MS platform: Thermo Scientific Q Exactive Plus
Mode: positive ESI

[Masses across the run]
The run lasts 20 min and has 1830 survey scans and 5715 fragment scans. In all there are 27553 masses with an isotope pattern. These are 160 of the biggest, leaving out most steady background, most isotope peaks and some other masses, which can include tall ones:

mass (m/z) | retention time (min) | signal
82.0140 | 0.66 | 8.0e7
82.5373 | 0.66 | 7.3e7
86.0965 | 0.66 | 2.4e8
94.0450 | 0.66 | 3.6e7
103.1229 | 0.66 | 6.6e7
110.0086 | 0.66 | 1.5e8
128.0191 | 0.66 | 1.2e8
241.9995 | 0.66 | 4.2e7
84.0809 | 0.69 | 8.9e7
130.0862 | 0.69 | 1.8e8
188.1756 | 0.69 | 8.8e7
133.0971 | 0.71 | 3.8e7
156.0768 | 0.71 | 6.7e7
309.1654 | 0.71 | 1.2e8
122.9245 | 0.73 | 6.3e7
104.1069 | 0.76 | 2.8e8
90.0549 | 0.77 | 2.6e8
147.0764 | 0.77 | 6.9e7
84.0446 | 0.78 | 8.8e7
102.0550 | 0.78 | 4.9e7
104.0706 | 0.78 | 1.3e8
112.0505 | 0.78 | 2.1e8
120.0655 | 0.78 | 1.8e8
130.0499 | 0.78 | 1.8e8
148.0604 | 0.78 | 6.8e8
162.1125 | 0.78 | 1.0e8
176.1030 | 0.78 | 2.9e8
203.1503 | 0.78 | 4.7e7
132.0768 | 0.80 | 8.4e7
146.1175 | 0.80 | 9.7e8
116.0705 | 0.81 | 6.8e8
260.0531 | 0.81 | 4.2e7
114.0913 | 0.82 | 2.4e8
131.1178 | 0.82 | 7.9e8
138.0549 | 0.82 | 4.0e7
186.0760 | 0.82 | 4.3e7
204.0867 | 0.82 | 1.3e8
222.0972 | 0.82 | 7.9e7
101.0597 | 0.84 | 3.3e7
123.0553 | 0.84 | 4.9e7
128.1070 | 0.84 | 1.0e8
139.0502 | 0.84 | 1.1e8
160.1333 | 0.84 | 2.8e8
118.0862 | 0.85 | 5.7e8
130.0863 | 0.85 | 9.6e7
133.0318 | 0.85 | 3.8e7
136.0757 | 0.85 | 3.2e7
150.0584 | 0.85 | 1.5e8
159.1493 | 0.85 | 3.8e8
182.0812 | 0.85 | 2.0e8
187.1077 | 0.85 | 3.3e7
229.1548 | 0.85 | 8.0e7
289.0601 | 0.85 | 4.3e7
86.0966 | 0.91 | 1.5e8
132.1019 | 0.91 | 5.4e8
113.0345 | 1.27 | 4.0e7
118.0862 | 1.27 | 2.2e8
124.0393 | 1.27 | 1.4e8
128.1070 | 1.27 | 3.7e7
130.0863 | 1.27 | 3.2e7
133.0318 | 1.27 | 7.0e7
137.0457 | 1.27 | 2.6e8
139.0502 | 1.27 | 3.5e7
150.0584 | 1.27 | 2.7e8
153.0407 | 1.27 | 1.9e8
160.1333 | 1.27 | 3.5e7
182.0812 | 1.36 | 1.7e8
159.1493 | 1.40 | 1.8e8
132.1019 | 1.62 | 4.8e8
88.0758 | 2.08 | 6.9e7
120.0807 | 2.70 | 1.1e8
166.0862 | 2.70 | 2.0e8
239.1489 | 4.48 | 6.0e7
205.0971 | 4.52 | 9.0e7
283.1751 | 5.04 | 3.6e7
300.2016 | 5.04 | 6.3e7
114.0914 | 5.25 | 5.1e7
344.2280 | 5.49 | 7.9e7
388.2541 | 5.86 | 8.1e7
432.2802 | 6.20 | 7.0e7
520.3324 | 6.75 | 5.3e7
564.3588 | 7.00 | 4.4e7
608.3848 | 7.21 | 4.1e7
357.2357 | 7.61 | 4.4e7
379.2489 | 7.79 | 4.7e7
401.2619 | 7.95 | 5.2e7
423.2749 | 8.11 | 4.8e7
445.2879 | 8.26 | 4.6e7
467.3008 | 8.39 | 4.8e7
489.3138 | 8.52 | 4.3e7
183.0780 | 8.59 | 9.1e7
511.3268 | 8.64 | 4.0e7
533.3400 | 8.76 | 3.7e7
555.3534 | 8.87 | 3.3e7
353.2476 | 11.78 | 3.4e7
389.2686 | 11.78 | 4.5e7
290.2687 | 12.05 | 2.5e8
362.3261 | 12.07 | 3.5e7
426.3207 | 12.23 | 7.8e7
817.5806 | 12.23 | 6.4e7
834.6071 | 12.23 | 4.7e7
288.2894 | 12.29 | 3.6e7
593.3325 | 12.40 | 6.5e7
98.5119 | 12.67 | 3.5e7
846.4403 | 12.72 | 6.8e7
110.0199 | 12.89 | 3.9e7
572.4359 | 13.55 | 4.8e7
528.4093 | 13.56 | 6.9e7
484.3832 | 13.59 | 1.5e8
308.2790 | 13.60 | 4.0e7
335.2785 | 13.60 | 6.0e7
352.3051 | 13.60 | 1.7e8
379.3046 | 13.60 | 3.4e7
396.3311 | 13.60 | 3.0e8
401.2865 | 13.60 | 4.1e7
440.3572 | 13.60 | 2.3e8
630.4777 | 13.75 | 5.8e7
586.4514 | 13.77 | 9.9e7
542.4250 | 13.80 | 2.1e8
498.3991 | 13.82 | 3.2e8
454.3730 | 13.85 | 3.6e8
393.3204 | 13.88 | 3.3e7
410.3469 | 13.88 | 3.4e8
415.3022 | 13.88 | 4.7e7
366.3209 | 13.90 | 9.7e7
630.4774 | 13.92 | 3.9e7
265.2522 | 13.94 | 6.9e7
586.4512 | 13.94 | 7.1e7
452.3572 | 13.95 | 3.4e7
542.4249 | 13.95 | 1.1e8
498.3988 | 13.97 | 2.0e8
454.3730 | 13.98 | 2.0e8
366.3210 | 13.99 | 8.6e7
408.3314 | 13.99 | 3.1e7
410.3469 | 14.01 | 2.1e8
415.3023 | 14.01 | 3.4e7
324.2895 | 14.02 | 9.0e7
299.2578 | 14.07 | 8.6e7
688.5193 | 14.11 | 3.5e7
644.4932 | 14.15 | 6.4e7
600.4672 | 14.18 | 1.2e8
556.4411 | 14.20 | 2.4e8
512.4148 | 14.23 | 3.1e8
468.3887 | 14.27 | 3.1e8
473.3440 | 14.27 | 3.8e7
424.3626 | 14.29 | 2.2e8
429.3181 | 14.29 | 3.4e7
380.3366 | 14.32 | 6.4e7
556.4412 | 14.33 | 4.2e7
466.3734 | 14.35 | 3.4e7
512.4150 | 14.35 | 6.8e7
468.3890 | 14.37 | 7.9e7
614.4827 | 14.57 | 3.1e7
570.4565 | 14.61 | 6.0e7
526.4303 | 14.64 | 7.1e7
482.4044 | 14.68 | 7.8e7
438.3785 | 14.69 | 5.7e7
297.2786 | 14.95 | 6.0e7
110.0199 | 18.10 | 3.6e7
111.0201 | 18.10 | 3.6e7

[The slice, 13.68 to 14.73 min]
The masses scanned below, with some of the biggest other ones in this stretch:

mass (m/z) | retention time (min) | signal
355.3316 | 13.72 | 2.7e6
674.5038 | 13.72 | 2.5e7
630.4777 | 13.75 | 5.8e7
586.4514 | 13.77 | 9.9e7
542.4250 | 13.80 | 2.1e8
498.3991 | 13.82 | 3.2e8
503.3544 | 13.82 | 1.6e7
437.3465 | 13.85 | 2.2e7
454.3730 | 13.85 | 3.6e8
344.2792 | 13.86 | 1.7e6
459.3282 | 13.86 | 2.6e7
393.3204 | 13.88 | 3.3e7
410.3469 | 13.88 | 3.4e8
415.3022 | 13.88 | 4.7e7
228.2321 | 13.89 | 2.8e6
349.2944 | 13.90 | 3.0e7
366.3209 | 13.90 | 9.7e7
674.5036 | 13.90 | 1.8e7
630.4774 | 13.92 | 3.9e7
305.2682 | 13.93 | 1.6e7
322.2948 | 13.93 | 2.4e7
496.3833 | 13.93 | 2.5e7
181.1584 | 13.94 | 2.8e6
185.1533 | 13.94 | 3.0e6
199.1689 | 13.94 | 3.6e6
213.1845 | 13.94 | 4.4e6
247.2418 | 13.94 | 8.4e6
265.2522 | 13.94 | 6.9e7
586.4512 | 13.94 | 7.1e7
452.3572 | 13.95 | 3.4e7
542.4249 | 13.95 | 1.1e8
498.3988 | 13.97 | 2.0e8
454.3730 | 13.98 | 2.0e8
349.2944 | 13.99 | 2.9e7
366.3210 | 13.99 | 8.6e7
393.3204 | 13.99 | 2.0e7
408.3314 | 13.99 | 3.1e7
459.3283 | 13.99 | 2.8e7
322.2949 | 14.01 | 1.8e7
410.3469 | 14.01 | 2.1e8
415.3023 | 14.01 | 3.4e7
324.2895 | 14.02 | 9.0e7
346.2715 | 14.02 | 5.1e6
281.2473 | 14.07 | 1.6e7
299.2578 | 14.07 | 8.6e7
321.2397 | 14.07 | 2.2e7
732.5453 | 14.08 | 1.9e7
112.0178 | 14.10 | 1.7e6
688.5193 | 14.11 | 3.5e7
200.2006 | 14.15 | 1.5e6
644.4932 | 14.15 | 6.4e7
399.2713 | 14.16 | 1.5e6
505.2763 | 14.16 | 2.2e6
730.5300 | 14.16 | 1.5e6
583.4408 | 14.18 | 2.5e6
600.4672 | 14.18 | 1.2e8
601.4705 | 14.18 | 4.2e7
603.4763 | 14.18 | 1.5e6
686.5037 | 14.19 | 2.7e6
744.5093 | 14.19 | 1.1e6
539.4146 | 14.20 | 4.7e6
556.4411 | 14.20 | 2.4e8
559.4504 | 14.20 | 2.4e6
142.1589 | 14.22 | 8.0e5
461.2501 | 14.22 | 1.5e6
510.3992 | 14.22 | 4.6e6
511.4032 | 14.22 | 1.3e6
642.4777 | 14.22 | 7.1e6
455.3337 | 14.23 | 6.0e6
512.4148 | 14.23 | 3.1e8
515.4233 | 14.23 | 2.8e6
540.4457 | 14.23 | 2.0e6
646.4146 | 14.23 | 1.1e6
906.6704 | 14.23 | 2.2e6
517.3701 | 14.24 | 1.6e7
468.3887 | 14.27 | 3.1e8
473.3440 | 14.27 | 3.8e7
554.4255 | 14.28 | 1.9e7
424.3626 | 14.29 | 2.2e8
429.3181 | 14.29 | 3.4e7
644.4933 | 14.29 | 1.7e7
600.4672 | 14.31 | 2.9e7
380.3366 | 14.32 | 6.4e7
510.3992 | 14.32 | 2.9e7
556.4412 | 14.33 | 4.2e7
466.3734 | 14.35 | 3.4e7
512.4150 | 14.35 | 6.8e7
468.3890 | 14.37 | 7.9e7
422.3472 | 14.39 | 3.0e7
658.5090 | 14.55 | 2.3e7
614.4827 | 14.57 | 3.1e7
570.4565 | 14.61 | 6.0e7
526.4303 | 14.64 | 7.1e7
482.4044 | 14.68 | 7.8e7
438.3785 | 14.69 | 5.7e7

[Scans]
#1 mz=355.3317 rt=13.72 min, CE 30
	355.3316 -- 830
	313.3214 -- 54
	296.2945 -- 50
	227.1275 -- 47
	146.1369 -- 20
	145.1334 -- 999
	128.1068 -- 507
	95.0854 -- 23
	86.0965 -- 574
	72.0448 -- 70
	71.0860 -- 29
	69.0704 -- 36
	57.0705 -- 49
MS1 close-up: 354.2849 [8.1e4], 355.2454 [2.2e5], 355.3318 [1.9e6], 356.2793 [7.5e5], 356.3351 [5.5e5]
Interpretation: Ion C21H43N2O2+, likely [M+H]+ of C21H42N2O2; structure open. (p = 0.98). Class: Carboximidic acids and derivatives.
Fragment ions:
  355.3316 C21H43N2O2+ (precursor)
  313.3214 C19H41N2O+
  296.2945 C19H38NO+
  145.1334 C7H17N2O+
  128.1068 C7H14NO+
  86.0965 C5H12N+
  72.0448 C3H6NO+
  57.0705 C4H9+
Chance of each structure for C21H42N2O2 [M+H]+:
  20% CCCCCCCCCCCCCC(=O)NCCCCCNC(C)=O (in silico)
  80% none of these

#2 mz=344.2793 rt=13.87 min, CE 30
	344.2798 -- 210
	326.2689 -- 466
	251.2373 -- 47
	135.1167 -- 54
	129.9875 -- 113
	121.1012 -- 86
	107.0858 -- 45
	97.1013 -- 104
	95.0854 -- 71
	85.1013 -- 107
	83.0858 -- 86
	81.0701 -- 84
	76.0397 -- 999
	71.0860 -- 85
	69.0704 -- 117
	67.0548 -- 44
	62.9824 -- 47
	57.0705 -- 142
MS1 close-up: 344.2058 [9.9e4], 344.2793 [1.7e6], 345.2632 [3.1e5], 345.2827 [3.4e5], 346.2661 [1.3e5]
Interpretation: Ion formula C19H38NO4+; adduct and structure open. (p = 1.00). Class: Carboxylic acids and derivatives.
Fragment ions:
  344.2798 C19H38NO4+ (precursor)
  326.2689 C19H36NO3+
  251.2373 C17H31O+
  135.1167 C10H15+
  121.1012 C9H13+
  107.0858 C8H11+
  97.1013 C7H13+
  95.0854 C7H11+
  85.1013 C6H13+
  83.0858 C6H11+
  81.0701 C6H9+
  76.0397 C2H6NO2+
  71.0860 C5H11+
  69.0704 C5H9+
  67.0548 C5H7+
  57.0705 C4H9+

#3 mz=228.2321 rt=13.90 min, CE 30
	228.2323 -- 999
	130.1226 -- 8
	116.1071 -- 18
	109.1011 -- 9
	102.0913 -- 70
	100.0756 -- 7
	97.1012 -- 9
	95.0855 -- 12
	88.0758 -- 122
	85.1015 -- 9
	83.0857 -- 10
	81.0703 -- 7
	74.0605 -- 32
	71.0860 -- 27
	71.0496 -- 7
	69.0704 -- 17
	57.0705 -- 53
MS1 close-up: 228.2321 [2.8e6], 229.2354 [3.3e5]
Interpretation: [M+H]+ of C14H29NO: Tetradecanamide, CCCCCCCCCCCCCC(N)=O, or an isomer much like it. (p = 0.93). Class: Fatty Acyls.
Fragment ions:
  228.2323 C14H30NO+ (precursor)
  130.1226 C7H16NO+
  116.1071 C6H14NO+
  109.1011 C8H13+
  102.0913 C5H12NO+
  100.0756 C5H10NO+
  97.1012 C7H13+
  95.0855 C7H11+
  88.0758 C4H10NO+
  85.1015 C6H13+
  83.0857 C6H11+
  81.0703 C6H9+
  74.0605 C3H8NO+
  71.0860 C5H11+
  71.0496 C4H7O+
  69.0704 C5H9+
  57.0705 C4H9+

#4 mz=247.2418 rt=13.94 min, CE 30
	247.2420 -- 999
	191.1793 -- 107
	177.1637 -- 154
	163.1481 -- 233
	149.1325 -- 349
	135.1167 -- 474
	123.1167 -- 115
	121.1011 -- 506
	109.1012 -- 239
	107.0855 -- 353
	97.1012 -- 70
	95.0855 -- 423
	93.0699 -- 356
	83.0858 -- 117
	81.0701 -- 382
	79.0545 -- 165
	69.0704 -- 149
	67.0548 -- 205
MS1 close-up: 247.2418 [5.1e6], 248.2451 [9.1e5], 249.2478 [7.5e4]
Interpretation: Ion formula C18H31+; adduct and structure open. (p = 1.00).
Fragment ions:
  247.2420 C18H31+ (precursor)
  191.1793 C14H23+
  177.1637 C13H21+
  163.1481 C12H19+
  149.1325 C11H17+
  135.1167 C10H15+
  123.1167 C9H15+
  121.1011 C9H13+
  109.1012 C8H13+
  107.0855 C8H11+
  97.1012 C7H13+
  95.0855 C7H11+
  93.0699 C7H9+
  83.0858 C6H11+
  81.0701 C6H9+
  79.0545 C6H7+
  69.0704 C5H9+
  67.0548 C5H7+

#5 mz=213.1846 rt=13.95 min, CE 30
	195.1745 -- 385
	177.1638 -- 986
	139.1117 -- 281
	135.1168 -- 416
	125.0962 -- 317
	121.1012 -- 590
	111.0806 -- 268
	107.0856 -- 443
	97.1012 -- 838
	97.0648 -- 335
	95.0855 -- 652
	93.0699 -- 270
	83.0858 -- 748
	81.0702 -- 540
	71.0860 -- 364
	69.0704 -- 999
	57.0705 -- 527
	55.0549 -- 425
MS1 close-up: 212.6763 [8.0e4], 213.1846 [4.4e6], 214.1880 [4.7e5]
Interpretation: Ion formula C13H25O2+; adduct and structure open. (p = 1.00).
Fragment ions:
  195.1745 C13H23O+
  177.1638 C13H21+
  139.1117 C9H15O+
  135.1168 C10H15+
  125.0962 C8H13O+
  111.0806 C7H11O+
  107.0856 C8H11+
  97.1012 C7H13+
  97.0648 C6H9O+
  95.0855 C7H11+
  93.0699 C7H9+
  83.0858 C6H11+
  81.0702 C6H9+
  71.0860 C5H11+
  69.0704 C5H9+
  57.0705 C4H9+
  55.0549 C4H7+

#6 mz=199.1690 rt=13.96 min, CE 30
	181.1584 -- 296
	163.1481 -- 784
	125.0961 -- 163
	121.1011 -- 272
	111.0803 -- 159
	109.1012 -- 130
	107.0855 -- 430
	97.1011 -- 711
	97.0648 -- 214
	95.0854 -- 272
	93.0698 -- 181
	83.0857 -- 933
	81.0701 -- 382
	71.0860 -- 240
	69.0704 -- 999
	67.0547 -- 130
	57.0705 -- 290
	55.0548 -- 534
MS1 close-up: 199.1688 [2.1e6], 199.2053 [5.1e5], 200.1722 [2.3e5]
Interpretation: Ion formula C12H23O2+; adduct and structure open. (p = 1.00).
Fragment ions:
  181.1584 C12H21O+
  163.1481 C12H19+
  125.0961 C8H13O+
  121.1011 C9H13+
  111.0803 C7H11O+
  109.1012 C8H13+
  107.0855 C8H11+
  97.1011 C7H13+
  97.0648 C6H9O+
  95.0854 C7H11+
  93.0698 C7H9+
  83.0857 C6H11+
  81.0701 C6H9+
  71.0860 C5H11+
  69.0704 C5H9+
  67.0547 C5H7+
  57.0705 C4H9+
  55.0548 C4H7+

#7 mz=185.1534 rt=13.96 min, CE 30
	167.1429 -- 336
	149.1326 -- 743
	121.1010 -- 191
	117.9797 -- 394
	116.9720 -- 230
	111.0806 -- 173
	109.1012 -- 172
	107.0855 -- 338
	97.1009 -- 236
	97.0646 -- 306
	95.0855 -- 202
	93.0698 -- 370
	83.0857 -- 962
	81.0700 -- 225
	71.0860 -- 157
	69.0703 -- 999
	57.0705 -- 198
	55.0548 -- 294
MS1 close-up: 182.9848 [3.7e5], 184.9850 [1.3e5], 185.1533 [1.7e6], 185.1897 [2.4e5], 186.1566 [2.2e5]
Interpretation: Ion C11H21O2+, likely [M+H]+ of C11H20O2; structure open. (p = 0.93).
Fragment ions:
  167.1429 C11H19O+
  149.1326 C11H17+
  121.1010 C9H13+
  111.0806 C7H11O+
  109.1012 C8H13+
  107.0855 C8H11+
  97.1009 C7H13+
  97.0646 C6H9O+
  95.0855 C7H11+
  93.0698 C7H9+
  83.0857 C6H11+
  81.0700 C6H9+
  71.0860 C5H11+
  69.0703 C5H9+
  57.0705 C4H9+
  55.0548 C4H7+

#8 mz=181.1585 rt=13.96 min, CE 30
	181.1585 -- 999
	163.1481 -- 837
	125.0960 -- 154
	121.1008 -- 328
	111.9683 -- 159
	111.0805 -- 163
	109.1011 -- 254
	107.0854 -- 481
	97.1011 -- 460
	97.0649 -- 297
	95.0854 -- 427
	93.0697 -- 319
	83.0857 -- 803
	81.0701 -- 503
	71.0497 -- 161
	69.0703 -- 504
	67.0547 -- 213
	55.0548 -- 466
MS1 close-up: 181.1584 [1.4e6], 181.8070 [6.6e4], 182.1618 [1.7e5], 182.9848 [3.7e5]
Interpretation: Comes out with scan 6, which has this ion among its fragments, so it may be a piece formed before the scan. From this scan alone: Ion formula C12H21O+; adduct and structure open. (p = 1.00).
Fragment ions:
  181.1585 C12H21O+ (precursor)
  163.1481 C12H19+
  125.0960 C8H13O+
  121.1008 C9H13+
  111.0805 C7H11O+
  109.1011 C8H13+
  107.0854 C8H11+
  97.1011 C7H13+
  97.0649 C6H9O+
  95.0854 C7H11+
  93.0697 C7H9+
  83.0857 C6H11+
  81.0701 C6H9+
  71.0497 C4H7O+
  69.0703 C5H9+
  67.0547 C5H7+
  55.0548 C4H7+

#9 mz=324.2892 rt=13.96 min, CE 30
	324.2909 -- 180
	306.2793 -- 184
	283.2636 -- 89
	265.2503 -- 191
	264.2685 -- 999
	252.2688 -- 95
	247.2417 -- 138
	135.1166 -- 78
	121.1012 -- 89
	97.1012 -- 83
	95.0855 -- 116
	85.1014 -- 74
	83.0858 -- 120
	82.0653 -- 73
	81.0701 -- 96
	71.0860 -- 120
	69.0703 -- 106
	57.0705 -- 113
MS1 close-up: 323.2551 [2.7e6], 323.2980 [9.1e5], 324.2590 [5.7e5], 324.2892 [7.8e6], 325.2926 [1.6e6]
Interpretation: Ion formula C20H38NO2+; adduct and structure open. (p = 1.00). Class: Sphingolipids.
Fragment ions:
  324.2909 C20H38NO2+ (precursor)
  306.2793 C20H36NO+
  283.2636 C18H35O2+
  264.2685 C18H34N+
  252.2688 C17H34N+
  247.2417 C18H31+
  135.1166 C10H15+
  121.1012 C9H13+
  97.1012 C7H13+
  95.0855 C7H11+
  85.1014 C6H13+
  83.0858 C6H11+
  82.0653 C5H8N+
  81.0701 C6H9+
  71.0860 C5H11+
  69.0703 C5H9+
  57.0705 C4H9+

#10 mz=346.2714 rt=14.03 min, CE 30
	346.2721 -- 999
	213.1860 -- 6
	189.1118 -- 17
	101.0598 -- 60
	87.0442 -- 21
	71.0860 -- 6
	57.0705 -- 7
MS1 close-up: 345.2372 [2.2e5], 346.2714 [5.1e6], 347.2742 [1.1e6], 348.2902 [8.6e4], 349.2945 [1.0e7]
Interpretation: [M+Na]+ of NAE 18:2, C20H37NO2. Another ion of the same compound would help confirm this. (p = 0.92).
Fragment ions:
  346.2721 C20H37NNaO2+ (precursor)
  101.0598 C5H9O2+
  87.0442 C4H7O2+
  71.0860 C5H11+
  57.0705 C4H9+

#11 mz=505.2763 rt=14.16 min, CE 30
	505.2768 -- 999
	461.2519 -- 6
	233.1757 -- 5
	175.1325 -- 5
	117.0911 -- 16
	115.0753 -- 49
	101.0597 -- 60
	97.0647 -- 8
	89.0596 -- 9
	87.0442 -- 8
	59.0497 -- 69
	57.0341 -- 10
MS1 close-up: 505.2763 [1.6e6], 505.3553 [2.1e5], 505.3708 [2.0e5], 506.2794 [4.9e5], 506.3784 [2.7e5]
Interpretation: By mass alone: 117.0911 C6H13O2+, 115.0753 C6H11O2+, 101.0597 C5H9O2+, 97.0647 C6H9O+, 89.0596 C4H9O2+, 87.0442 C4H7O2+, 59.0497 C3H7O+, 57.0341 C3H5O+. Tentative formulas, best first: C21H46O11P+, score 0.36; C26H42NaO8+, score 0.35; C23H41N2O10+, score 0.16. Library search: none.

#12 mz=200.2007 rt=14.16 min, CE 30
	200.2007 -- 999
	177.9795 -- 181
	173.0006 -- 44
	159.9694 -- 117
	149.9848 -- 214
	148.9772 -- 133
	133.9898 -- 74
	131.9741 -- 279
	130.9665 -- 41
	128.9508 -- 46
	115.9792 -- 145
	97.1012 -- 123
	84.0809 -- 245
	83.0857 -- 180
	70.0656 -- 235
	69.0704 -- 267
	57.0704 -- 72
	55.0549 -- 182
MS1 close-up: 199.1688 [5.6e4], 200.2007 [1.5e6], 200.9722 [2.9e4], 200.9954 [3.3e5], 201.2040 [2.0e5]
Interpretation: Tentative composition C12H26NO+. (p = 0.78).
Fragment ions:
  200.2007 C12H26NO+ (precursor)
  97.1012 C7H13+
  84.0809 C5H10N+
  83.0857 C6H11+
  70.0656 C4H8N+
  69.0704 C5H9+
  57.0704 C4H9+
  55.0549 C4H7+

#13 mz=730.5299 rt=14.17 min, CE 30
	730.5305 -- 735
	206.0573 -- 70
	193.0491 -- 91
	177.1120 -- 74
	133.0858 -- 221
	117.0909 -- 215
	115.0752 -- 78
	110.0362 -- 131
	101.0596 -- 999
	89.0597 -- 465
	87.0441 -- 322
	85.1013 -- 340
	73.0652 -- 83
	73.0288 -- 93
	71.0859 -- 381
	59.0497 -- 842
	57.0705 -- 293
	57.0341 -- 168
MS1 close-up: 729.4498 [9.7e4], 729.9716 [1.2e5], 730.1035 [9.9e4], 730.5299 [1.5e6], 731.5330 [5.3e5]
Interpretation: Ion C36H76NO13+, likely [M+NH4]+ of C36H72O13; structure open. This scan alone may not settle the call. (p = 0.73).
Fragment ions:
  730.5305 C36H76NO13+ (precursor)
  193.0491 C10H9O4+
  177.1120 C8H17O4+
  117.0909 C6H13O2+
  115.0752 C6H11O2+
  110.0362 C6H6O2+•
  101.0596 C5H9O2+
  89.0597 C4H9O2+
  87.0441 C4H7O2+
  85.1013 C6H13+
  73.0652 C4H9O+
  73.0288 C3H5O2+
  71.0859 C5H11+
  59.0497 C3H7O+
  57.0705 C4H9+
  57.0341 C3H5O+

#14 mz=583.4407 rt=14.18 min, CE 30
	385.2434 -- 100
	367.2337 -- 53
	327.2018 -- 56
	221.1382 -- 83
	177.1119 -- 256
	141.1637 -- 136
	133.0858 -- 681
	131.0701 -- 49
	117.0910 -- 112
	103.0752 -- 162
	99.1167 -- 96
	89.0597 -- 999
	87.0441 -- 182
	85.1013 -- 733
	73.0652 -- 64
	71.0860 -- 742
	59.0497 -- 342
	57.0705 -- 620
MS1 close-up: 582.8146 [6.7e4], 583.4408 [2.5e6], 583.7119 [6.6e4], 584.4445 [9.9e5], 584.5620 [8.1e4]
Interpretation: Likely Polidocanol, CCCCCCCCCCCCOCCOCCOCCOCCOCCOCCOCCOCCOCCO or a close isomer (C30H62O10, [M+H]+). (p = 0.84). Class: Organooxygen compounds.
Fragment ions:
  385.2434 C17H37O9+
  367.2337 C17H35O8+
  327.2018 C14H31O8+
  221.1382 C10H21O5+
  177.1119 C8H17O4+
  141.1637 C10H21+
  131.0701 C6H11O3+
  117.0910 C6H13O2+
  103.0752 C5H11O2+
  99.1167 C7H15+
  89.0597 C4H9O2+
  87.0441 C4H7O2+
  85.1013 C6H13+
  73.0652 C4H9O+
  71.0860 C5H11+
  59.0497 C3H7O+
  57.0705 C4H9+

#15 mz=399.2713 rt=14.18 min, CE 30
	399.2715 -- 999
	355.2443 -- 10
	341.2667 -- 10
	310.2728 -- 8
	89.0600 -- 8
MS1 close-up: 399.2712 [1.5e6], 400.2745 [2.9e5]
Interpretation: Tentative composition C20H40NaO6+. (p = 0.68).
Fragment ions:
  399.2715 C20H40NaO6+ (precursor)
  355.2443 C18H36NaO5+
  341.2667 C18H38NaO4+
  89.0600 C4H9O2+
Chance of each structure for C20H40O6 [M+Na]+:
  27% 2-[2-[2-(2-hydroxyethoxy)ethoxy]ethoxy]ethyl dodecanoate, CCCCCCCCCCCC(=O)OCCOCCOCCOCCO
  10% 2-(hydroxymethyl)-6-tetradecoxyoxane-3,4,5-triol, CCCCCCCCCCCCCCOC1OC(CO)C(O)C(O)C1O
  9% 2-[2-[2-(2-dodecoxyethoxy)ethoxy]ethoxy]acetic acid, CCCCCCCCCCCCOCCOCCOCCOCC(=O)O
  5% 2-(decoxymethyl)-1,4,7,10-tetraoxacyclotridecan-12-ol, CCCCCCCCCCOCC1COCCOCCOCC(O)CO1
  49% none of these

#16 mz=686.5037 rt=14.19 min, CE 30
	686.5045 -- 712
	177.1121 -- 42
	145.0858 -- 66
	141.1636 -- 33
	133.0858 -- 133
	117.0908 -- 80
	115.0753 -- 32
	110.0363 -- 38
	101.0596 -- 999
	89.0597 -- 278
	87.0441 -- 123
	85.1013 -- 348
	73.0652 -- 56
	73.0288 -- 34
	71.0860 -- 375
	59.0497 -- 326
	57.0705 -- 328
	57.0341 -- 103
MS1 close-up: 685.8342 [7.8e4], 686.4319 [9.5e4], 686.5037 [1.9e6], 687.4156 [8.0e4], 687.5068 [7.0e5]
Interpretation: Tentative composition C34H72NO12+. (p = 0.50).
Fragment ions:
  686.5045 C34H72NO12+ (precursor)
  177.1121 C8H17O4+
  145.0858 C7H13O3+
  117.0908 C6H13O2+
  101.0596 C5H9O2+
  89.0597 C4H9O2+
  87.0441 C4H7O2+
  85.1013 C6H13+
  73.0652 C4H9O+
  71.0860 C5H11+
  59.0497 C3H7O+
  57.0705 C4H9+
  57.0341 C3H5O+

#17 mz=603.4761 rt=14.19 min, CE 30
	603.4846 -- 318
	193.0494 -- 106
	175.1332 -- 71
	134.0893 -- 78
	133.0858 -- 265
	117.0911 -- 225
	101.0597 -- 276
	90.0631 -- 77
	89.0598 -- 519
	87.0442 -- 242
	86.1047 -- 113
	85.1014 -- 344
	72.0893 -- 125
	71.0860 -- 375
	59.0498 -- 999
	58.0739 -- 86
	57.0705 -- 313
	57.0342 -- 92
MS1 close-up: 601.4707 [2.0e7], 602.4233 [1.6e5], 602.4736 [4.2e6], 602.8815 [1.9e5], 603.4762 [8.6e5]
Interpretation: By mass alone: 117.0911 C6H13O2+, 101.0597 C5H9O2+, 89.0598 C4H9O2+, 87.0442 C4H7O2+, 85.1014 C6H13+, 71.0860 C5H11+, 59.0498 C3H7O+, 57.0705 C4H9+, 57.0342 C3H5O+. Often a marker: 89.0598 (polyethylene glycol unit); isomers are possible. No formula scored well. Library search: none.

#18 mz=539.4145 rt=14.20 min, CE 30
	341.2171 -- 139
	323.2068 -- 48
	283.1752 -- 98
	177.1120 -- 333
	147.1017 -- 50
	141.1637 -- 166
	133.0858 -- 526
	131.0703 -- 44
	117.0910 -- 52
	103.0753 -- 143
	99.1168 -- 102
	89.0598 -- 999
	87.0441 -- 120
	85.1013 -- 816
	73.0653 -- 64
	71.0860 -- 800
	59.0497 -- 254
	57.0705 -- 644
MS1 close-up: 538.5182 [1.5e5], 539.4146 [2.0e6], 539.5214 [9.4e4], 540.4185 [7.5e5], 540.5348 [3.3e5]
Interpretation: [M+H]+ of C28H58O9; a weak lead is Octaethylene glycol monododecyl ether, CCCCCCCCCCCCOCCOCCOCCOCCOCCOCCOCCOCCO or something close to it. (p = 0.69). Class: Organooxygen compounds.
Fragment ions:
  341.2171 C15H33O8+
  323.2068 C15H31O7+
  283.1752 C12H27O7+
  177.1120 C8H17O4+
  147.1017 C7H15O3+
  141.1637 C10H21+
  131.0703 C6H11O3+
  117.0910 C6H13O2+
  103.0753 C5H11O2+
  99.1168 C7H15+
  89.0598 C4H9O2+
  87.0441 C4H7O2+
  85.1013 C6H13+
  73.0653 C4H9O+
  71.0860 C5H11+
  59.0497 C3H7O+
  57.0705 C4H9+

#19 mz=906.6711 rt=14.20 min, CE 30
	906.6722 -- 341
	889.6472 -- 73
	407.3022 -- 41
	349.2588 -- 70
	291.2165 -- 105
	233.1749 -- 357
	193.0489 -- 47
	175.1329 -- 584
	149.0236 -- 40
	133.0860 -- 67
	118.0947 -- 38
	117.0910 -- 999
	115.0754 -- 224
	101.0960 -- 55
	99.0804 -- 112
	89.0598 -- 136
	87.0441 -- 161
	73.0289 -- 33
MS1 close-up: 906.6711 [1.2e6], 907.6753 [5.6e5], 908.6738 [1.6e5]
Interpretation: [M+NH4]+ of C45H92O16, probably CC(O)COC(C)COC(C)COC(C)COC(C)COC(C)COC(C)COC(C)COC(C)COC(C)COC(C)COC(C)COC(C)COC(C)COC(C)CO. (p = 0.74). Class: Organooxygen compounds.
Fragment ions:
  906.6722 C45H96NO16+ (precursor)
  889.6472 C45H93O16+
  349.2588 C18H37O6+
  291.2165 C15H31O5+
  233.1749 C12H25O4+
  193.0489 C10H9O4+
  175.1329 C9H19O3+
  149.0236 C8H5O3+
  117.0910 C6H13O2+
  115.0754 C6H11O2+
  101.0960 C6H13O+
  99.0804 C6H11O+
  89.0598 C4H9O2+
  87.0441 C4H7O2+
Chance of each structure for C45H92O16 [M+NH4]+:
  74% CC(O)COC(C)COC(C)COC(C)COC(C)COC(C)COC(C)COC(C)COC(C)COC(C)COC(C)COC(C)COC(C)COC(C)COC(C)CO
  26% none of these

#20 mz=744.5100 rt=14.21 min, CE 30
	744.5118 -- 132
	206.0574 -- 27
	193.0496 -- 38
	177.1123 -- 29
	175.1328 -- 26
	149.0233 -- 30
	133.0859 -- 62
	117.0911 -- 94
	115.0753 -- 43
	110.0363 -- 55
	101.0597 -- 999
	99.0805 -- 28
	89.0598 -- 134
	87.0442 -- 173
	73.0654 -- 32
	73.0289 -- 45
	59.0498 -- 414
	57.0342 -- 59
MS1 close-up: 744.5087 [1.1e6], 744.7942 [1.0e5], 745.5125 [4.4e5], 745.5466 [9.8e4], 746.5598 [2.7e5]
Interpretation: Tentative formulas, best first: C36H74NO14+, score 0.68. Top candidate: [M+NH4]+ of C36H70O14. Assuming C36H74NO14+: peaks explained: 117.0911 C6H13O2+, 115.0753 C6H11O2+, 101.0597 C5H9O2+, 89.0598 C4H9O2+, 87.0442 C4H7O2+, 73.0289 C3H5O2+, 59.0498 C3H7O+, 57.0342 C3H5O+. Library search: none.

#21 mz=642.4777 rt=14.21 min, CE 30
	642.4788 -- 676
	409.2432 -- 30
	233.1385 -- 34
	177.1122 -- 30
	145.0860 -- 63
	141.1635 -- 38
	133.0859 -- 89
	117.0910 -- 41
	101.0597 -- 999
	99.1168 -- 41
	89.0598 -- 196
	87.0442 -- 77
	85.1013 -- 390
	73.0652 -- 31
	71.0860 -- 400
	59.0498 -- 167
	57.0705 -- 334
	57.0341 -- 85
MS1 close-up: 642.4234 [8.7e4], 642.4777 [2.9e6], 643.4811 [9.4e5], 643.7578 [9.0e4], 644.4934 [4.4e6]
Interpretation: Ion C32H68NO11+, likely [M+NH4]+ of C32H64O11; structure open. (p = 0.78).
Fragment ions:
  642.4788 C32H68NO11+ (precursor)
  145.0860 C7H13O3+
  117.0910 C6H13O2+
  101.0597 C5H9O2+
  99.1168 C7H15+
  89.0598 C4H9O2+
  87.0442 C4H7O2+
  85.1013 C6H13+
  71.0860 C5H11+
  59.0498 C3H7O+
  57.0705 C4H9+
  57.0341 C3H5O+

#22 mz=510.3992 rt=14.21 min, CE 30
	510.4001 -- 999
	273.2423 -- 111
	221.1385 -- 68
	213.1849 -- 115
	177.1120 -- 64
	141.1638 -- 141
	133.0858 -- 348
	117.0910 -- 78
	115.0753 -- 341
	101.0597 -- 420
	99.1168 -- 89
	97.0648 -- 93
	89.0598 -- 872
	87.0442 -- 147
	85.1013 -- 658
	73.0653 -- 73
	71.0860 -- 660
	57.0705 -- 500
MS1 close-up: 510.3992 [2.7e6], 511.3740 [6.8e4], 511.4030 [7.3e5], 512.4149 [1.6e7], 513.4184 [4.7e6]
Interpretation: Tentative composition C26H56NO8+. The call may need more than this one scan. (p = 0.59).
Fragment ions:
  510.4001 C26H56NO8+ (precursor)
  273.2423 C16H33O3+
  221.1385 C10H21O5+
  213.1849 C13H25O2+
  177.1120 C8H17O4+
  141.1638 C10H21+
  117.0910 C6H13O2+
  115.0753 C6H11O2+
  101.0597 C5H9O2+
  99.1168 C7H15+
  97.0648 C6H9O+
  89.0598 C4H9O2+
  87.0442 C4H7O2+
  85.1013 C6H13+
  73.0653 C4H9O+
  71.0860 C5H11+
  57.0705 C4H9+

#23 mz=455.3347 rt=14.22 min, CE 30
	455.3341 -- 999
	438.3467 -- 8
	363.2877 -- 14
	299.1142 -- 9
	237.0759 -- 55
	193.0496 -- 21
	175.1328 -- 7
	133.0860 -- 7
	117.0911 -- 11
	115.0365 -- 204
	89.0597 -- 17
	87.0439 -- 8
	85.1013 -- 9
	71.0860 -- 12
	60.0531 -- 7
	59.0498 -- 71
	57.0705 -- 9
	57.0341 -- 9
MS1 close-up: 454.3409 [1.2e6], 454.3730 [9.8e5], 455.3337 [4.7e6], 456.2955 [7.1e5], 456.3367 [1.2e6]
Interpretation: Ion C24H48NaO6+, likely [M+Na]+ of C24H48O6; structure open. (p = 0.78).
Fragment ions:
  455.3341 C24H48NaO6+ (precursor)
  363.2877 C21H40NaO3+
  117.0911 C6H13O2+
  115.0365 C3H8NaO3+
  87.0439 C4H7O2+
  85.1013 C6H13+
  71.0860 C5H11+
  59.0498 C3H7O+
  57.0705 C4H9+
  57.0341 C3H5O+

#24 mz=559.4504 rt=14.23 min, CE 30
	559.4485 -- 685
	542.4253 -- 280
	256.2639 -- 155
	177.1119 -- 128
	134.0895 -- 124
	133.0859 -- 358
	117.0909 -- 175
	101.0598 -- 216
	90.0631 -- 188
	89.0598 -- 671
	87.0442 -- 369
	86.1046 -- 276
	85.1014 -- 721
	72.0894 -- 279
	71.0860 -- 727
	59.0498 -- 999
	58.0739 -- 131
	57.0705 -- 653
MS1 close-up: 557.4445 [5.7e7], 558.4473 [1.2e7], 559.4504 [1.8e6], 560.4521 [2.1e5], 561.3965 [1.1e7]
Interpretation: Tentative composition C34H64KO3+. Another ion of the same compound would help confirm this. (p = 0.68).
Fragment ions:
  559.4485 C34H64KO3+ (precursor)
  117.0909 C6H13O2+
  101.0598 C5H9O2+
  87.0442 C4H7O2+
  85.1014 C6H13+
  71.0860 C5H11+
  59.0498 C3H7O+
  57.0705 C4H9+

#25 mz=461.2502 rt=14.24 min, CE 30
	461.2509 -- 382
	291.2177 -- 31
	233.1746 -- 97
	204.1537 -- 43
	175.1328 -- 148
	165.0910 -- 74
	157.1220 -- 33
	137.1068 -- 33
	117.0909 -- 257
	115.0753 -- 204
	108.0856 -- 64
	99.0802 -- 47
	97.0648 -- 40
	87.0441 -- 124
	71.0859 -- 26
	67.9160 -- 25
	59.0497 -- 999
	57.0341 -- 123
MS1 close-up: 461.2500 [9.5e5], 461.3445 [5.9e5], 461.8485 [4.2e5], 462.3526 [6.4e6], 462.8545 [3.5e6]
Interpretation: By mass alone: 117.0909 C6H13O2+, 115.0753 C6H11O2+, 87.0441 C4H7O2+, 59.0497 C3H7O+, 57.0341 C3H5O+. Tentative formulas, best first: C21H37N2O9+, score 0.24; C24H38NaO7+, score 0.23. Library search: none. The spectrum may be mixed.

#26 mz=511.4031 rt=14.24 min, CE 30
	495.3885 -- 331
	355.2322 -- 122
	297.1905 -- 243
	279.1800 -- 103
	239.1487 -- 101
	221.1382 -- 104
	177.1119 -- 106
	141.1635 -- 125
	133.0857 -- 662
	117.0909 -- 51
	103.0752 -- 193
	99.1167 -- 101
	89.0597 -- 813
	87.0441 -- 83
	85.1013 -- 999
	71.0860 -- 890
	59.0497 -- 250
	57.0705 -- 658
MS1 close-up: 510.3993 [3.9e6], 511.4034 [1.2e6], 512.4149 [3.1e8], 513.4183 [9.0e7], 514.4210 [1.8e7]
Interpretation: By mass alone: 141.1635 C10H21+, 117.0909 C6H13O2+, 103.0752 C5H11O2+, 99.1167 C7H15+, 89.0597 C4H9O2+, 87.0441 C4H7O2+, 85.1013 C6H13+, 71.0860 C5H11+, 59.0497 C3H7O+, 57.0705 C4H9+. Often a marker: 89.0597 (polyethylene glycol unit); isomers are possible. No formula scored well. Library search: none.

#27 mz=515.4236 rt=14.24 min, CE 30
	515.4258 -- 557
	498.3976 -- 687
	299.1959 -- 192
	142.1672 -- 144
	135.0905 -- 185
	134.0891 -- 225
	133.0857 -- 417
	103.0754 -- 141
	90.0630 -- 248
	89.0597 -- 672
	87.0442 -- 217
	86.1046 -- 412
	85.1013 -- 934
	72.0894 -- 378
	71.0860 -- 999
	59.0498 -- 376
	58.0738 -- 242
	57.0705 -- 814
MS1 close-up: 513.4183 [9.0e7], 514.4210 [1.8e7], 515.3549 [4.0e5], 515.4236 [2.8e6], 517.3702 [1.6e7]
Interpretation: Mass differences fit NH3 to 498.3976. By mass alone: 103.0754 C5H11O2+, 89.0597 C4H9O2+, 87.0442 C4H7O2+, 85.1013 C6H13+, 71.0860 C5H11+, 59.0498 C3H7O+, 57.0705 C4H9+. Often a marker: 89.0597 (polyethylene glycol unit); isomers are possible. No formula scored well. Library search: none.

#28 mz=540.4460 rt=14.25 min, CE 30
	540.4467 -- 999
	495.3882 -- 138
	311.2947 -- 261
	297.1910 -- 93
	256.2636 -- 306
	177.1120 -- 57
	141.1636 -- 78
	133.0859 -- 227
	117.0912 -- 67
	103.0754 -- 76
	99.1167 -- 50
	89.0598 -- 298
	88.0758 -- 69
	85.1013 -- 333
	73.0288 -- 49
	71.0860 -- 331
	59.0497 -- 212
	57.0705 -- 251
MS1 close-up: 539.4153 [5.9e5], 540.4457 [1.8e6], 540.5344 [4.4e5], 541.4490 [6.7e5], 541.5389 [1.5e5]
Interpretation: Tentative composition C28H62NO8+. (p = 0.54).
Fragment ions:
  540.4467 C28H62NO8+ (precursor)
  495.3882 C26H55O8+
  297.1910 C13H29O7+
  256.2636 C16H34NO+
  141.1636 C10H21+
  117.0912 C6H13O2+
  103.0754 C5H11O2+
  99.1167 C7H15+
  85.1013 C6H13+
  73.0288 C3H5O2+
  71.0860 C5H11+
  59.0497 C3H7O+
  57.0705 C4H9+

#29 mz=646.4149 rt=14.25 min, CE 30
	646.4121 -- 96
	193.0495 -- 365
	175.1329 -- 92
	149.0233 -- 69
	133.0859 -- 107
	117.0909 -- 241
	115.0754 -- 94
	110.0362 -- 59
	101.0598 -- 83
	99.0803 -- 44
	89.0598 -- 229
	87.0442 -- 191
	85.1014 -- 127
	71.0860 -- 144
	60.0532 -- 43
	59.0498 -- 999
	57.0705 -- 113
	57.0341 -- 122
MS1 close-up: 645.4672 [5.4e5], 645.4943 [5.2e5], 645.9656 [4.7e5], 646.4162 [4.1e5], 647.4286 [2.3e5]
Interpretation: By mass alone: 117.0909 C6H13O2+, 115.0754 C6H11O2+, 101.0598 C5H9O2+, 89.0598 C4H9O2+, 87.0442 C4H7O2+, 85.1014 C6H13+, 71.0860 C5H11+, 59.0498 C3H7O+, 57.0705 C4H9+, 57.0341 C3H5O+. Often a marker: 89.0598 (polyethylene glycol unit); isomers are possible. No formula scored well. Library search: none. The spectrum may be mixed.

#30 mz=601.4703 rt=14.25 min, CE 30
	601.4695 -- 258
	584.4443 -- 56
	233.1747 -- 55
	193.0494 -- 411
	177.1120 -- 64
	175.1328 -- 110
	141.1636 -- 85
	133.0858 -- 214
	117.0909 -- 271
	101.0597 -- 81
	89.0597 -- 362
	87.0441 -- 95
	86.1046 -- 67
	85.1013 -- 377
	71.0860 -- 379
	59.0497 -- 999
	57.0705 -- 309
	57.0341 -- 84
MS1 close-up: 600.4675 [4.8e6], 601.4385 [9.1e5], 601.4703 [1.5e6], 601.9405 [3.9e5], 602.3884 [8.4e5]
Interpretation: [M+NH4]+ of C30H62O10; a weak lead is CCCCCCCCCCOCC(C)OCC(C)OCCOCCOCCOCCOCCOCCOCCO or something close to it. (p = 0.59) Class: Organooxygen compounds. What was isolated is the M+1 isotope of that ion.

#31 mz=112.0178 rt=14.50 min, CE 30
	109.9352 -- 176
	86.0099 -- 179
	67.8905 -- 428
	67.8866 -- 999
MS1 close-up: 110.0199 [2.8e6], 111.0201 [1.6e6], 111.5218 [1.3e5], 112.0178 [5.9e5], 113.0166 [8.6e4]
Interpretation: Likely inorganic or metal-containing ion. (p = 0.65)

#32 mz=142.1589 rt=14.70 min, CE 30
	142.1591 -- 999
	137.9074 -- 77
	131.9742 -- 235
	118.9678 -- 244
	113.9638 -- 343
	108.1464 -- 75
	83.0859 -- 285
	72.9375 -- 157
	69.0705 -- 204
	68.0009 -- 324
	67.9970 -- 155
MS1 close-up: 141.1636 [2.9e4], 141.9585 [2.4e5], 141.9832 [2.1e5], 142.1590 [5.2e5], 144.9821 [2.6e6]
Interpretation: Ion formula C9H20N+; adduct and structure open.

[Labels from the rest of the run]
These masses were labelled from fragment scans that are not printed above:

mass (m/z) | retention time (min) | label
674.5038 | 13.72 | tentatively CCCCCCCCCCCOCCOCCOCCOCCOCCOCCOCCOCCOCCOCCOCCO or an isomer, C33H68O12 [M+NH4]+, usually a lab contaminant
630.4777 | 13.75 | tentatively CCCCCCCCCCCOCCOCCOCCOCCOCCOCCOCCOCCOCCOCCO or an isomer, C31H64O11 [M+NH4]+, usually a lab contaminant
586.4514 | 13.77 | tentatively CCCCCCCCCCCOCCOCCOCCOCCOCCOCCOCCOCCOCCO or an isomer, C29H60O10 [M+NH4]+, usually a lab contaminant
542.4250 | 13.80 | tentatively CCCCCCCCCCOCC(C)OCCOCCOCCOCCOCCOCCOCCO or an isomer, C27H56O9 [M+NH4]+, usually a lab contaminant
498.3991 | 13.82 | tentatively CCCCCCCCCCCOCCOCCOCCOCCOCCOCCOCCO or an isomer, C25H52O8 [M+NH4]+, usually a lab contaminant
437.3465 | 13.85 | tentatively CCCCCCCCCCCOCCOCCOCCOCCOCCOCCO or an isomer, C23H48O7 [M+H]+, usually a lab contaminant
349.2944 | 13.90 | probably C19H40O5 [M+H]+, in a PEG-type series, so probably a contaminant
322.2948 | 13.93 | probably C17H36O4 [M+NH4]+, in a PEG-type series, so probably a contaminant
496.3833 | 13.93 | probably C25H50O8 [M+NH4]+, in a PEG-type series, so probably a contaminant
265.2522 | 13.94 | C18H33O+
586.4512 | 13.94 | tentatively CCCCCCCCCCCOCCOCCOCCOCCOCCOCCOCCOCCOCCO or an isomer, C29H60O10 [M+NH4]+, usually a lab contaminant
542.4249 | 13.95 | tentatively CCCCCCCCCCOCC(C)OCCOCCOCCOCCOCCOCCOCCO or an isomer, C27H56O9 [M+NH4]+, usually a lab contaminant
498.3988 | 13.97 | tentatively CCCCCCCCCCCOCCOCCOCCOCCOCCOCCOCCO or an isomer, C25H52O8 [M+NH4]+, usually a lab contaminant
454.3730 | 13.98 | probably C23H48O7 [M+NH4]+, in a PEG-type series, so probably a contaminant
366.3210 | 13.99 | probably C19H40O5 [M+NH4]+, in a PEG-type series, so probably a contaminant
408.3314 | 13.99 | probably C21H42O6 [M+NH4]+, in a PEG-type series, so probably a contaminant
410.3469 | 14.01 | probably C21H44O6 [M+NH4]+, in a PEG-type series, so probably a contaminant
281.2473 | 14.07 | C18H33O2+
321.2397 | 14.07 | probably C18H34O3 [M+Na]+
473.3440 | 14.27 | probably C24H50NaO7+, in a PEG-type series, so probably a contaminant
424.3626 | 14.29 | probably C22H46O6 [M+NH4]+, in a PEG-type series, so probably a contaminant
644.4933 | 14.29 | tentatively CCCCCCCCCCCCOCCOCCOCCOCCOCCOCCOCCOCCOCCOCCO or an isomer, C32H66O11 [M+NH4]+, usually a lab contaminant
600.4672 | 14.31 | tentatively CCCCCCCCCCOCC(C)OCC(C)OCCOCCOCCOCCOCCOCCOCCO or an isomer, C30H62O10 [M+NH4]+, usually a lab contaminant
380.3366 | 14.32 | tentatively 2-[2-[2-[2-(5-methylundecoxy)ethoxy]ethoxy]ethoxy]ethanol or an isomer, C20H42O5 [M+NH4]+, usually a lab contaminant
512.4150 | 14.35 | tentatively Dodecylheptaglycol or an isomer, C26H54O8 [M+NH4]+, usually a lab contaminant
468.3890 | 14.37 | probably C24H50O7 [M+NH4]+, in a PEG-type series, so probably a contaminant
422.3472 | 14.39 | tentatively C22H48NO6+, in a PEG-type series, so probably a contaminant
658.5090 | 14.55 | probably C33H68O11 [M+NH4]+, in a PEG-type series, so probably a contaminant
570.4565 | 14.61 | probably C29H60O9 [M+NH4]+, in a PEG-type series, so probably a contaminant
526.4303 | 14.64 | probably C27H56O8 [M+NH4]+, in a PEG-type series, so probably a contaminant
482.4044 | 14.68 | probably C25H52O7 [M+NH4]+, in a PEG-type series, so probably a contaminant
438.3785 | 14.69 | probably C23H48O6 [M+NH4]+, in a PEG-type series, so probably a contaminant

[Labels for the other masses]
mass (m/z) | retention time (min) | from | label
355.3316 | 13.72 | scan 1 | probably C21H42N2O2 [M+H]+
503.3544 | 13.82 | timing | probably [M+Na]+ of the molecule that gives 498.3991 (tentatively CCCCCCCCCCCOCCOCCOCCOCCOCCOCCOCCO or an isomer), usually a lab contaminant
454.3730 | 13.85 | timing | probably [M+NH4]+ of the molecule that gives 437.3465 (tentatively CCCCCCCCCCCOCCOCCOCCOCCOCCOCCO or an isomer), usually a lab contaminant
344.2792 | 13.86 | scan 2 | C19H38NO4+
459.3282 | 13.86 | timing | probably [M+Na]+ of the molecule that gives 437.3465 (tentatively CCCCCCCCCCCOCCOCCOCCOCCOCCOCCO or an isomer), usually a lab contaminant
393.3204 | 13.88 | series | likely a PEG-type polymer or detergent, in a series 44.026 Da apart in neutral mass
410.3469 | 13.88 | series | likely a PEG-type polymer or detergent, in a series 44.026 Da apart in neutral mass
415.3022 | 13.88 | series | likely a PEG-type polymer or detergent, in a series 44.026 Da apart in neutral mass
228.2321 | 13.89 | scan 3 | Tetradecanamide or an isomer, C14H29NO [M+H]+, usually a lab contaminant
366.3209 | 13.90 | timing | probably [M+NH4]+ of the molecule that gives 349.2944 (C19H40O5), in a PEG-type series, so probably a contaminant
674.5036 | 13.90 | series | likely a PEG-type polymer or detergent, in a series 44.026 Da apart in neutral mass
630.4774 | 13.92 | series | likely a PEG-type polymer or detergent, in a series 44.026 Da apart in neutral mass
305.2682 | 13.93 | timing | probably [M+H]+ of the molecule that gives 322.2948 (C17H36O4), in a PEG-type series, so probably a contaminant
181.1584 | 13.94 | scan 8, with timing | C12H21O+, probably an in-source fragment of the molecule that gives 199.1689 (C12H23O2+)
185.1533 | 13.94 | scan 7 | probably C11H20O2 [M+H]+
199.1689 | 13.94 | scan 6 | C12H23O2+
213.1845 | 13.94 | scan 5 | C13H25O2+
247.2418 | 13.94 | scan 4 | C18H31+
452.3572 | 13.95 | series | likely a PEG-type polymer or detergent, in a series 44.026 Da apart in neutral mass
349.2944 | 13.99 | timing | probably [M+H]+ of the molecule that gives 366.3210 (C19H40O5), in a PEG-type series, so probably a contaminant
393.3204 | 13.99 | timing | probably [M+H]+ of the molecule that gives 410.3469 (C21H44O6), in a PEG-type series, so probably a contaminant
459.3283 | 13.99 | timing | probably [M+Na]+ of the molecule that gives 454.3730 (C23H48O7), in a PEG-type series, so probably a contaminant
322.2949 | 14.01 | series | likely a PEG-type polymer or detergent, in a series 44.026 Da apart in neutral mass
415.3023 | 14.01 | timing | probably [M+Na]+ of the molecule that gives 410.3469 (C21H44O6), in a PEG-type series, so probably a contaminant
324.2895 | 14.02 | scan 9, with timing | probably [M+H]+ of the molecule that gives 346.2715 (likely NAE 18:2)
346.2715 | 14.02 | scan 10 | likely NAE 18:2, C20H37NO2 [M+Na]+
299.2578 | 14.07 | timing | probably [M+H]+ of the molecule that gives 321.2397 (C18H34O3)
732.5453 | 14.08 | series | likely a PEG-type polymer or detergent, in a series 44.026 Da apart in neutral mass
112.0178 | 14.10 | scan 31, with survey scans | probably an isotope peak of 110.0199
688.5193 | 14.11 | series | likely a PEG-type polymer or detergent, in a series 44.026 Da apart in neutral mass
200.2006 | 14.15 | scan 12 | tentatively C12H26NO+
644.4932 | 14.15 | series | likely a PEG-type polymer or detergent, in a series 44.026 Da apart in neutral mass
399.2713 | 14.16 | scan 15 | tentatively C20H40NaO6+
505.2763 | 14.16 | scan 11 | not assigned
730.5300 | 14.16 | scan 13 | probably C36H72O13 [M+NH4]+
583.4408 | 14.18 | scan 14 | likely Polidocanol or an isomer, C30H62O10 [M+H]+, usually a lab contaminant
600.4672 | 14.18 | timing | probably [M+NH4]+ of the molecule that gives 583.4408 (likely Polidocanol or an isomer), usually a lab contaminant
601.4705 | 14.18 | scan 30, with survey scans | probably an isotope peak of 600.4672
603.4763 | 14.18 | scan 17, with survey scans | probably an isotope peak of 600.4672
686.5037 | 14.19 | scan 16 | tentatively C34H72NO12+, in a PEG-type series, so probably a contaminant
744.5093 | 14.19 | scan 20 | not assigned
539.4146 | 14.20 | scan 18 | tentatively Octaethylene glycol monododecyl ether or an isomer, C28H58O9 [M+H]+, usually a lab contaminant
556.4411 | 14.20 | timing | probably [M+NH4]+ of the molecule that gives 539.4146 (tentatively Octaethylene glycol monododecyl ether or an isomer), usually a lab contaminant
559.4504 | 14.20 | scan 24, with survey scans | probably an isotope peak of 556.4411, and not the ion that its scan alone suggests
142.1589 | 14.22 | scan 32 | probably C9H20N+
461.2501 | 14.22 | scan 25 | not assigned
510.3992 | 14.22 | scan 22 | tentatively C26H56NO8+, in a PEG-type series, so probably a contaminant
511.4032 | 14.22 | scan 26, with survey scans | probably an isotope peak of 510.3992
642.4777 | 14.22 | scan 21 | probably C32H64O11 [M+NH4]+, in a PEG-type series, so probably a contaminant
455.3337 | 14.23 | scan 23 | probably C24H48O6 [M+Na]+
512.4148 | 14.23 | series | likely a PEG-type polymer or detergent, in a series 44.026 Da apart in neutral mass
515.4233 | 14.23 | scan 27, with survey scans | probably an isotope peak of 512.4148
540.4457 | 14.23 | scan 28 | tentatively C28H62NO8+
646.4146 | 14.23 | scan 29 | not assigned
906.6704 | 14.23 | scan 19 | likely CC(O)COC(C)COC(C)COC(C)COC(C)COC(C)COC(C)COC(C)COC(C)COC(C)COC(C)COC(C)COC(C)COC(C)COC(C)CO, C45H92O16 [M+NH4]+, usually a lab contaminant
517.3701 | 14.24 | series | likely a PEG-type polymer or detergent, in a series 44.026 Da apart in neutral mass
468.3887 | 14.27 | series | likely a PEG-type polymer or detergent, in a series 44.026 Da apart in neutral mass
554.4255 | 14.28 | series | likely a PEG-type polymer or detergent, in a series 44.026 Da apart in neutral mass
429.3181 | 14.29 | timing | probably [M+Na]+ of the molecule that gives 424.3626 (C22H46O6), in a PEG-type series, so probably a contaminant
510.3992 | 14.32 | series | likely a PEG-type polymer or detergent, in a series 44.026 Da apart in neutral mass
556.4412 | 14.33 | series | likely a PEG-type polymer or detergent, in a series 44.026 Da apart in neutral mass
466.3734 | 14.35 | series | likely a PEG-type polymer or detergent, in a series 44.026 Da apart in neutral mass
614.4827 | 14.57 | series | likely a PEG-type polymer or detergent, in a series 44.026 Da apart in neutral mass

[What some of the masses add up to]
- At 13.82 min, 2 masses probably come from one molecule, tentatively CCCCCCCCCCCOCCOCCOCCOCCOCCOCCOCCO or an isomer (C25H52O8), usually a lab contaminant: 498.3991 [M+NH4]+ and 503.3544 [M+Na]+.
- At 13.85 min, 3 masses probably come from one molecule, tentatively CCCCCCCCCCCOCCOCCOCCOCCOCCOCCO or an isomer (C23H48O7), usually a lab contaminant: 437.3465 [M+H]+, 459.3282 [M+Na]+ and 454.3730 [M+NH4]+.
- At 13.90 min, 2 masses probably come from one molecule, C19H40O5, in a PEG-type series, so probably a contaminant: 349.2944 [M+H]+ and 366.3209 [M+NH4]+.
- At 13.93 min, 2 masses probably come from one molecule, C17H36O4, in a PEG-type series, so probably a contaminant: 322.2948 [M+NH4]+ and 305.2682 [M+H]+.
- At 13.98 min, 2 masses probably come from one molecule, C23H48O7, in a PEG-type series, so probably a contaminant: 454.3730 [M+NH4]+ and 459.3283 [M+Na]+.
- At 13.99 min, 2 masses probably come from one molecule, C19H40O5, in a PEG-type series, so probably a contaminant: 366.3210 [M+NH4]+ and 349.2944 [M+H]+.
- At 14.01 min, 3 masses probably come from one molecule, C21H44O6, in a PEG-type series, so probably a contaminant: 410.3469 [M+NH4]+, 393.3204 [M+H]+ and 415.3023 [M+Na]+.
- At 14.02 min, 2 masses probably come from one molecule, likely NAE 18:2 (C20H37NO2): 346.2715 [M+Na]+ and 324.2895 [M+H]+.
- At 14.07 min, 2 masses probably come from one molecule, C18H34O3: 321.2397 [M+Na]+ and 299.2578 [M+H]+.
- At 14.18 min, 2 masses probably come from one molecule, likely Polidocanol or an isomer (C30H62O10), usually a lab contaminant: 583.4408 [M+H]+ and 600.4672 [M+NH4]+.
- At 14.20 min, 2 masses probably come from one molecule, tentatively Octaethylene glycol monododecyl ether or an isomer (C28H58O9), usually a lab contaminant: 539.4146 [M+H]+ and 556.4411 [M+NH4]+.
- At 14.29 min, 2 masses probably come from one molecule, C22H46O6, in a PEG-type series, so probably a contaminant: 424.3626 [M+NH4]+ and 429.3181 [M+Na]+.